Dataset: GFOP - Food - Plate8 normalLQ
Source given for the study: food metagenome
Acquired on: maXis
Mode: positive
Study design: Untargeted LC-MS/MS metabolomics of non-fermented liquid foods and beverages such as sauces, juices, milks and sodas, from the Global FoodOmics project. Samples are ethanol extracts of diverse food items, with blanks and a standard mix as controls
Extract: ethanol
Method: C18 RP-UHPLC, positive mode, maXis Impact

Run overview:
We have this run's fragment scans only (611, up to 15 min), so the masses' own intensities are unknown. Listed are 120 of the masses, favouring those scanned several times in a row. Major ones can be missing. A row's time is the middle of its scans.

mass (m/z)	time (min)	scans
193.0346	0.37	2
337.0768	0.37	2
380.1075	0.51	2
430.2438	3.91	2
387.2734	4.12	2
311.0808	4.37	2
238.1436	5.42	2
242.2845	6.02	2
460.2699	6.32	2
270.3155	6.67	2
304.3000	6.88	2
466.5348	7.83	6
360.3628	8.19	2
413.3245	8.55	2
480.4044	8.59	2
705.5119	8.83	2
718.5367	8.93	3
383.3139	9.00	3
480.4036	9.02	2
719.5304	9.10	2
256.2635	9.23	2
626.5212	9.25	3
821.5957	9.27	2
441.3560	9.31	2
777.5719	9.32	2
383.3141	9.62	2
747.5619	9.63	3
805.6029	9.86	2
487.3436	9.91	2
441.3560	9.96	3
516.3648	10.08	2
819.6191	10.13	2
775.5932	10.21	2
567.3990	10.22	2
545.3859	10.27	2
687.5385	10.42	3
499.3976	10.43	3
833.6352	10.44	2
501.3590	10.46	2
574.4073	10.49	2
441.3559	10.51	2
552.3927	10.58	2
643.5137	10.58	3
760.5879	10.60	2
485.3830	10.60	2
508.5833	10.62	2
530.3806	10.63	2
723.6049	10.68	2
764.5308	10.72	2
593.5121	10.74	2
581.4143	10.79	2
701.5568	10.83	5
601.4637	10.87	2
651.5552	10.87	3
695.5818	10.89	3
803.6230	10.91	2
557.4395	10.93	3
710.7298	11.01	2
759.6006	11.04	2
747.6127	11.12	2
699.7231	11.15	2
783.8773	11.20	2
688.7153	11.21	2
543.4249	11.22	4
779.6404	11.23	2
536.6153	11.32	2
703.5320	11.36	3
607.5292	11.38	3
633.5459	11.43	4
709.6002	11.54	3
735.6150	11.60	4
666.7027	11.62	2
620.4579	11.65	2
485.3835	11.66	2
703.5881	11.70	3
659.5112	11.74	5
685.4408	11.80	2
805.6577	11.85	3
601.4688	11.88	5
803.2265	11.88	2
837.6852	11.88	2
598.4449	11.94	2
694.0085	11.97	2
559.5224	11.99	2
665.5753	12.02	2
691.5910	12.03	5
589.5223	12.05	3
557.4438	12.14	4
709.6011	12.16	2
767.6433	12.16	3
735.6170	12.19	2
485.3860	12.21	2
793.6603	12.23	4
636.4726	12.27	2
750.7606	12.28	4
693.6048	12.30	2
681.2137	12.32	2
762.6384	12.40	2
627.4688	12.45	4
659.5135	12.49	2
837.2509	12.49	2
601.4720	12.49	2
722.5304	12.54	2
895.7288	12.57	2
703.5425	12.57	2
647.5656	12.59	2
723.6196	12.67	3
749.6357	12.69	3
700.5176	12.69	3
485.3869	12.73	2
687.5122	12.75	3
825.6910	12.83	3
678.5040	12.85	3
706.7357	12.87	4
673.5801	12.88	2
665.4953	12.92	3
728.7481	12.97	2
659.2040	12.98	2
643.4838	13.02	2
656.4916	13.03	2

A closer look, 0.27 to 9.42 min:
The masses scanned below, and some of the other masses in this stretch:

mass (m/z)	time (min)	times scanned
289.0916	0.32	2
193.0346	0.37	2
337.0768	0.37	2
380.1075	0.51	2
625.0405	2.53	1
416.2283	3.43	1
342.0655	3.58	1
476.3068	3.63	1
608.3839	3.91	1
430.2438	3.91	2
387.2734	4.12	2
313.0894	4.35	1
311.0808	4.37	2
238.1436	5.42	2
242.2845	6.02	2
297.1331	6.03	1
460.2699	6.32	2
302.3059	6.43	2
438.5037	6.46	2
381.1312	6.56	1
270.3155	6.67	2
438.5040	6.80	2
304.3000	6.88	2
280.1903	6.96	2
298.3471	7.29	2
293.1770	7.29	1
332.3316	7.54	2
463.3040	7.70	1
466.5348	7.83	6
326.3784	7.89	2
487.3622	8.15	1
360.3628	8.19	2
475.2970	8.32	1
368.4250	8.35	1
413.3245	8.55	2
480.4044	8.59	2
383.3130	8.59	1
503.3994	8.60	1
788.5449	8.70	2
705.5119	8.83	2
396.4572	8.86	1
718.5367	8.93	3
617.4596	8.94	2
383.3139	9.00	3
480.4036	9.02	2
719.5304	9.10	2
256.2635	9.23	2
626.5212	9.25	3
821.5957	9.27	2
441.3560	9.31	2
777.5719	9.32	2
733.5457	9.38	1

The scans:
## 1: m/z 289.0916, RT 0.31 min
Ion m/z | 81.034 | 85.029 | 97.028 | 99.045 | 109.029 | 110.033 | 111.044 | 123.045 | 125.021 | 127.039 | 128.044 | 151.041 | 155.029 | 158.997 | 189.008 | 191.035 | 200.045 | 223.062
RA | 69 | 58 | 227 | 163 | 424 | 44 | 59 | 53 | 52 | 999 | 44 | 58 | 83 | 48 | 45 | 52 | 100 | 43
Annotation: Composition C12H17O8+; not identified further. A better scan would help confirm this.
Peak assignments:
- 81.034 = C5H5O+
- 85.029 = C4H5O2+
- 97.028 = C5H5O2+ loss of C7H12O6
- 109.029 = C6H5O2+ loss of C6H12O6
- 111.044 = C6H7O2+ loss of C6H10O6
- 127.039 = C6H7O3+ loss of C6H10O5

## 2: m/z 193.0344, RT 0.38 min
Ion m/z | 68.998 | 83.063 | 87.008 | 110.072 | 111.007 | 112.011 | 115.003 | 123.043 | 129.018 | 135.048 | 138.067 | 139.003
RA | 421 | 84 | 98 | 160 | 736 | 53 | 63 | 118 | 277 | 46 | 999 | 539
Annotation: Composition C6H9O7+; not identified further. Another ion of the same compound would help confirm this.

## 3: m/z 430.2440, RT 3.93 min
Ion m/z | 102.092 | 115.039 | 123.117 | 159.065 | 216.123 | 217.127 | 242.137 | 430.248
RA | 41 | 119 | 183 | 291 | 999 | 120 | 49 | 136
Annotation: Likely COC(=O)CCC(=O)OCCN1C(C)(C)CC(OC(=O)CCC(=O)OC)CC1(C)C (C21H35NO8, [M+H]+). Likely class: Carboxylic acids and derivatives.
Peak assignments:
- 102.092 = C5H12NO+
- 115.039 = C5H7O3+ from *C(=O)CCC(=O)OC
- 123.117 = C9H15+
- 159.065 = C7H11O4+ from *CCOC(=O)CCC(=O)OC
- 216.123 = C10H18NO4+
- 242.137 = C12H20NO4+ loss of C9H16O4
- 430.248 = C21H36NO8+ precursor
Chance of each structure for C21H35NO8 [M+H]+:
- COC(=O)CCC(=O)OCCN1C(C)(C)CC(OC(=O)CCC(=O)OC)CC1(C)C (0.78)
- other (0.22)

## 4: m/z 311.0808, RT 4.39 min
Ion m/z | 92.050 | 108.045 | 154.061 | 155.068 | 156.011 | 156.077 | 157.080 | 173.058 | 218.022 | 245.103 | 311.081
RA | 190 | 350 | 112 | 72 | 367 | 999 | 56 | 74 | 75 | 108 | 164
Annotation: Likely Sulfadimethoxine, COc1cc(NS(=O)(=O)c2ccc(N)cc2)nc(OC)n1 (C12H14N4O4S, [M+H]+). Likely class: Benzene and substituted derivatives.
Peak assignments:
- 92.050 = C6H6N+ from *c1ccc(N)cc1
- 108.045 = C6H6NO+
- 154.061 = C6H8N3O2+ from *Nc1cc(OC)nc(OC)n1
- 156.011 = C6H6NO2S+ from *S(=O)(=O)c1ccc(N)cc1
- 156.077 = C6H10N3O2+ from *Nc1cc(OC)nc(OC)n1
- 218.022 = C6H8N3O4S+ from *S(=O)(=O)Nc1cc(OC)nc(OC)n1
- 245.103 = C12H13N4O2+ loss of H2O2S
- 311.081 = C12H15N4O4S+ precursor
Chance of each structure for C12H14N4O4S [M+H]+:
- Sulfadimethoxine, COc1cc(NS(=O)(=O)c2ccc(N)cc2)nc(OC)n1 (0.79)
- sulphamoprine, COc1cc(OC)nc(NS(=O)(=O)c2ccc(N)cc2)n1 (0.09)
- Sulfadoxine, COc1ncnc(NS(=O)(=O)c2ccc(N)cc2)c1OC (0.05)
- other (0.07)

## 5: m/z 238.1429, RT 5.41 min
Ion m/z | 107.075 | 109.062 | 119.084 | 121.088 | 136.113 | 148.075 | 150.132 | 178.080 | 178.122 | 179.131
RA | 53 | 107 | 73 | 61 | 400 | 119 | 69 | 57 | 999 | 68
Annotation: Likely formula C13H19NO3 ([M+H]+, ion C13H20NO3+).
Peak assignments:
- 136.113 = C9H14N+ loss of C4H6O3
- 148.075 = C9H10NO+ loss of C4H10O2
- 178.122 = C11H16NO+ loss of C2H4O2

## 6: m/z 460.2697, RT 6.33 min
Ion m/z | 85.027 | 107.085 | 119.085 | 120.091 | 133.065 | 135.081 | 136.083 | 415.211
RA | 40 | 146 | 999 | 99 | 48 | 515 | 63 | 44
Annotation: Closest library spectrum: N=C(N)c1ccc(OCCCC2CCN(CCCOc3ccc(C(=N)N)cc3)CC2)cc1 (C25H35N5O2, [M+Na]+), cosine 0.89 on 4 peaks; too weak to name it. No confident formula. Small ions: 135.081 C9H11O+, 119.085 C9H11+, 107.085 C8H11+.

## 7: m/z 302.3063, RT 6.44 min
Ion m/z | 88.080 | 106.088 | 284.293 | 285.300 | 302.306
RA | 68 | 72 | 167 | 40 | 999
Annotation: Best ion formula, uncertain: C18H40NO2+. A better scan would help confirm this.

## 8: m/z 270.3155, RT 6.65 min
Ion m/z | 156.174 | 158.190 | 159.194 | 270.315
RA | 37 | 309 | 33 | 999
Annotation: Likely Dimethyldioctylammonium, CCCCCCCC[N+](C)(C)CCCCCCCC (C18H40N, [M]+). Likely class: Organonitrogen compounds.
Peak assignments:
- 156.174 = C10H22N+ loss of C8H18
- 158.190 = C10H24N+ loss of C8H16
- 270.315 = C18H40N+ precursor
Chance of each structure for C18H40N [M]+:
- Dimethyldioctylammonium, CCCCCCCC[N+](C)(C)CCCCCCCC (0.83)
- other (0.17)

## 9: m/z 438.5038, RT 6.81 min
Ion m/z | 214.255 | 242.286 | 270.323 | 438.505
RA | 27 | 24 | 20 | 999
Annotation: Best ion formula, uncertain: C30H64N+.

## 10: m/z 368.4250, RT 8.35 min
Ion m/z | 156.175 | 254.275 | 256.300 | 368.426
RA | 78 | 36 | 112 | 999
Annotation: Likely methyltrioctylammonium, CCCCCCCC[N+](C)(CCCCCCCC)CCCCCCCC (C25H54N, [M]+). Likely class: Organonitrogen compounds.
Peak assignments:
- 156.175 = C10H22N+
- 256.300 = C17H38N+ loss of C8H16
- 368.426 = C25H54N+ precursor
Chance of each structure for C25H54N [M]+:
- methyltrioctylammonium, CCCCCCCC[N+](C)(CCCCCCCC)CCCCCCCC (0.75)
- other (0.25)

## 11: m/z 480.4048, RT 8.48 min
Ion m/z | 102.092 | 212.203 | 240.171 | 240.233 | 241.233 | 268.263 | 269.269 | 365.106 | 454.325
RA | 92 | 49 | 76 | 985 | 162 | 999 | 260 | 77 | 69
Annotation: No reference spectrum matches. Tentative formulas, best first: C29H54NO4+ 0.62. If C29H54NO4+: fragment formulas: 268.263 C17H34NO+, 240.233 C15H30NO+.

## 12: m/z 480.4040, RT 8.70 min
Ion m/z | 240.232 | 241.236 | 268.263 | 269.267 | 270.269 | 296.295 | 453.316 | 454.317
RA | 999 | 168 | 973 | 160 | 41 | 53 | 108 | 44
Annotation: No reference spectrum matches. Tentative formulas, best first: C29H54NO4+ 0.79. If C29H54NO4+: peaks explained: 296.295 C19H38NO+, 268.263 C17H34NO+, 240.232 C15H30NO+.

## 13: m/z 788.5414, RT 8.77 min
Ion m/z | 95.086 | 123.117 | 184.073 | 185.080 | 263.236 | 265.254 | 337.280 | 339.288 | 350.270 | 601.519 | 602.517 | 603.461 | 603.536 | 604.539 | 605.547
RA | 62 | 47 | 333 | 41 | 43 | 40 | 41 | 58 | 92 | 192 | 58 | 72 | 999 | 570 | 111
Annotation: Fragments are those of a phosphatidylserine. Mass fits PS 36:2, C42H78NO10P, as [M+H]+.
Peak assignments:
- 95.086 = C7H11+
- 123.117 = C9H15+
- 185.080 = C9H13O4+
- 263.236 = C18H31O+
- 265.254 = C18H33O+
- 339.288 = C21H39O3+
- 350.270 = C21H36NO3+
- 601.519 = C39H69O4+ loss of C3H10NO6P
- 603.461 = C37H63O6+
- 603.536 = C39H71O4+ loss of C3H8NO6P
- 604.539 = C35H75NO4P+ loss of C7H4O6
- 605.547 = C39H73O4+ loss of C3H6NO6P

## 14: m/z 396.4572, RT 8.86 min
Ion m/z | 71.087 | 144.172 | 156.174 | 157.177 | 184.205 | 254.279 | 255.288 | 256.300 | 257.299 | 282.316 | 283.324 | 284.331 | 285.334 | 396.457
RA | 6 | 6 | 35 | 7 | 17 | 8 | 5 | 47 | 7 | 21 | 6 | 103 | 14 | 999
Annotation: [M]+ of C27H58N; a weak lead is decyl-methyl-dioctylazanium, CCCCCCCCCC[N+](C)(CCCCCCCC)CCCCCCCC or something close to it. Likely class: Organonitrogen compounds.
Peak assignments:
- 156.174 = C10H22N+
- 184.205 = C12H26N+
- 256.300 = C17H38N+ loss of C10H20
- 282.316 = C19H40N+ loss of C8H18
- 284.331 = C19H42N+ loss of C8H16
- 396.457 = C27H58N+ precursor

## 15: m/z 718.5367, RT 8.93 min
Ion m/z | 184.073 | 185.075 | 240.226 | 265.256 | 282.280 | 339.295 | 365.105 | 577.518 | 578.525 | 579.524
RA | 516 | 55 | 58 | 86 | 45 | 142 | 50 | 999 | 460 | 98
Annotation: Composition C39H77NO8P+; not identified further. Likely class: Glycerophospholipids.
Peak assignments:
- 184.073 = C5H15NO4P+
- 282.280 = C18H36NO+
- 577.518 = C37H69O4+ loss of C2H8NO4P
- 578.525 = C33H73NO4P+ loss of C6H4O4

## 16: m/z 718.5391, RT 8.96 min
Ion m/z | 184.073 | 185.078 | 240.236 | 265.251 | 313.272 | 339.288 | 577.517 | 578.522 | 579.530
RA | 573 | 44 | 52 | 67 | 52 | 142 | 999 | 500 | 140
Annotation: Composition C39H77NO8P+; not identified further. Likely class: Glycerophospholipids.
Peak assignments:
- 184.073 = C5H15NO4P+
- 339.288 = C21H39O3+
- 577.517 = C37H69O4+ loss of C2H8NO4P

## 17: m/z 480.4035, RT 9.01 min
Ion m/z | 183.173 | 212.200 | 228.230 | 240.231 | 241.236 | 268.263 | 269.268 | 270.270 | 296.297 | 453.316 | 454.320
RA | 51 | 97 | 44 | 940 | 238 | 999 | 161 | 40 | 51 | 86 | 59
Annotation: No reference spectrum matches. Tentative formulas, best first: C29H54NO4+ 0.66. If C29H54NO4+: assigned product ions: 268.263 C17H34NO+, 240.231 C15H30NO+, 212.200 C13H26NO+, 183.173 C12H23O+.

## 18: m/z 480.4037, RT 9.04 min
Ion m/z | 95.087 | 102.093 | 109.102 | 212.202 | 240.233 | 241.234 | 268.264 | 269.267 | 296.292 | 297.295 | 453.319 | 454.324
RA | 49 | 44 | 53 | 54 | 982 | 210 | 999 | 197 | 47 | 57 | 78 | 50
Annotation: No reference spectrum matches. Tentative formulas, best first: C29H54NO4+ 0.66. If C29H54NO4+: fragment formulas: 268.264 C17H34NO+, 240.233 C15H30NO+, 212.202 C13H26NO+.

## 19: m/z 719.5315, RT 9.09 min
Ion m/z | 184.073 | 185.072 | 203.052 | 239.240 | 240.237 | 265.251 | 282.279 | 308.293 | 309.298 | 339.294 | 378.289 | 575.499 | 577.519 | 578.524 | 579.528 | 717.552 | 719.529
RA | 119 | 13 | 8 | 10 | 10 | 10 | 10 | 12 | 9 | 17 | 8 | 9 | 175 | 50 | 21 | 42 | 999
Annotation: Likely the lipid PC 30:2 (C38H72NO8P, [M+NH4]+).
Peak assignments:
- 184.073 = C5H15NO4P+
- 265.251 = C18H33O+
- 282.279 = C18H36NO+
- 308.293 = C20H38NO+
- 719.529 = C38H76N2O8P+ precursor

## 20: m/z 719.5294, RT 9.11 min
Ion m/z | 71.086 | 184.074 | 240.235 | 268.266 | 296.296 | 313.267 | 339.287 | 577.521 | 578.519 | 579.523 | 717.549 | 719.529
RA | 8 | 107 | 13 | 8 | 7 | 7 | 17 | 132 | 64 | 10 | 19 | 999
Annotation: Likely the lipid PC 30:2 (C38H72NO8P, [M+NH4]+). A better scan would help confirm this.
Peak assignments:
- 71.086 = C5H11+
- 184.074 = C5H15NO4P+
- 719.529 = C38H76N2O8P+ precursor

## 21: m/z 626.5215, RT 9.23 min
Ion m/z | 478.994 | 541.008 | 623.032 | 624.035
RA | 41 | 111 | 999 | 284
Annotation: Best ion formula, uncertain: C33H72NO9+. Much of the strong signal is not assigned to this ion.

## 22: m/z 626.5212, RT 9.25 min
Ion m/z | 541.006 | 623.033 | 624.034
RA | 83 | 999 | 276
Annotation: Best ion formula, uncertain: C33H72NO9+. Much of the strong signal is not assigned to this ion.

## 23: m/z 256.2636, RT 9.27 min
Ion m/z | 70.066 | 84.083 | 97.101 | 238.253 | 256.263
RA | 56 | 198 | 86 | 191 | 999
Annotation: Likely formula C16H33NO ([M+H]+, ion C16H34NO+).
Peak assignments:
- 97.101 = C7H13+ loss of C9H21NO
- 238.253 = C16H32N+ loss of H2O
- 256.263 = C16H34NO+ precursor
Chance of each structure for C16H33NO [M+H]+:
- 1-aminohexadec-3-en-2-ol, CCCCCCCCCCCCC=CC(O)CN (0.09)
- 2-(tetradec-1-enylamino)ethanol, CCCCCCCCCCCCC=CNCCO (0.03)
- other (0.88)

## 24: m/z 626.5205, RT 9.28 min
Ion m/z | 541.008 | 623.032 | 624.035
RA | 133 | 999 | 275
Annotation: Best ion formula, uncertain: C33H72NO9+. Much of the strong signal is not assigned to this ion.

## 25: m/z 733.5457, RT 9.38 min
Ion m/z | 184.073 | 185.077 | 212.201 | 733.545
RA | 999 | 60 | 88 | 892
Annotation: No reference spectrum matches. Tentative formulas, best first: C39H78N2O8P+ 0.14.

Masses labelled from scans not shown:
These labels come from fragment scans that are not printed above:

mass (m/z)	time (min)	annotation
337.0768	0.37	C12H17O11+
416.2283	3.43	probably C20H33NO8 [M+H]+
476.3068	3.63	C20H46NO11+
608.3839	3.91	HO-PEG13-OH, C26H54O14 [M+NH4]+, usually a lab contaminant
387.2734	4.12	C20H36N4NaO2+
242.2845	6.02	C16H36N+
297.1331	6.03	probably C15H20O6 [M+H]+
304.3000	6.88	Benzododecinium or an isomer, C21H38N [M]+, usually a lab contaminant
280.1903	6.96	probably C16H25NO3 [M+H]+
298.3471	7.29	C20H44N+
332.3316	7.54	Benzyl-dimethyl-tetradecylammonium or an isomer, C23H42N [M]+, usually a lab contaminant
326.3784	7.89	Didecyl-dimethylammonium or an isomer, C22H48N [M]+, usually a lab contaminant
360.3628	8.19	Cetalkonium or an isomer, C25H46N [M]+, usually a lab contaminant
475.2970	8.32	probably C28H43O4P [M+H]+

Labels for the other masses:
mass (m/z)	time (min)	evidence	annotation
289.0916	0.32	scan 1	probably C12H17O8+
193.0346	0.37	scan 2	probably C6H9O7+
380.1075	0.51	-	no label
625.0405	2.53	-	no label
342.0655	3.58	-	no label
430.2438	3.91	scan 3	likely COC(=O)CCC(=O)OCCN1C(C)(C)CC(OC(=O)CCC(=O)OC)CC1(C)C, C21H35NO8 [M+H]+, usually a lab contaminant
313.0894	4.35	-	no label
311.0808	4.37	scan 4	likely Sulfadimethoxine, C12H14N4O4S [M+H]+, often an added standard
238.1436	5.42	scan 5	probably C13H19NO3 [M+H]+
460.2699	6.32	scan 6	no label
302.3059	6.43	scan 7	tentatively C18H40NO2+
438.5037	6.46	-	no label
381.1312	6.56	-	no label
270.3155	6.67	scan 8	likely Dimethyldioctylammonium, C18H40N [M]+, usually a lab contaminant
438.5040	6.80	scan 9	tentatively C30H64N+
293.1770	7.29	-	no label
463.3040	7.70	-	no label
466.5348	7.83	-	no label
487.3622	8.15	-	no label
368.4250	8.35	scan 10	likely methyltrioctylammonium, C25H54N [M]+, usually a lab contaminant
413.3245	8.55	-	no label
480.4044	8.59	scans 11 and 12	no label
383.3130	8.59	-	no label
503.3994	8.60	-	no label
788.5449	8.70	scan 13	PS 36:2, C42H78NO10P [M+H]+
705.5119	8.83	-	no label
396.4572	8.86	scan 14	tentatively decyl-methyl-dioctylazanium or an isomer, C27H58N [M]+, usually a lab contaminant
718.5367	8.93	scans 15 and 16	C39H77NO8P+
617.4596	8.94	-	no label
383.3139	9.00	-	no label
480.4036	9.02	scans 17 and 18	no label
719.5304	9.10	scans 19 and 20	likely PC 30:2, C38H72NO8P [M+NH4]+
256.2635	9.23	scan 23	probably C16H33NO [M+H]+
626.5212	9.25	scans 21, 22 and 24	tentatively C33H72NO9+ (the spectrum may be mixed)
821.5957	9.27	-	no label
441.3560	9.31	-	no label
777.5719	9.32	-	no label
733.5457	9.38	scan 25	no label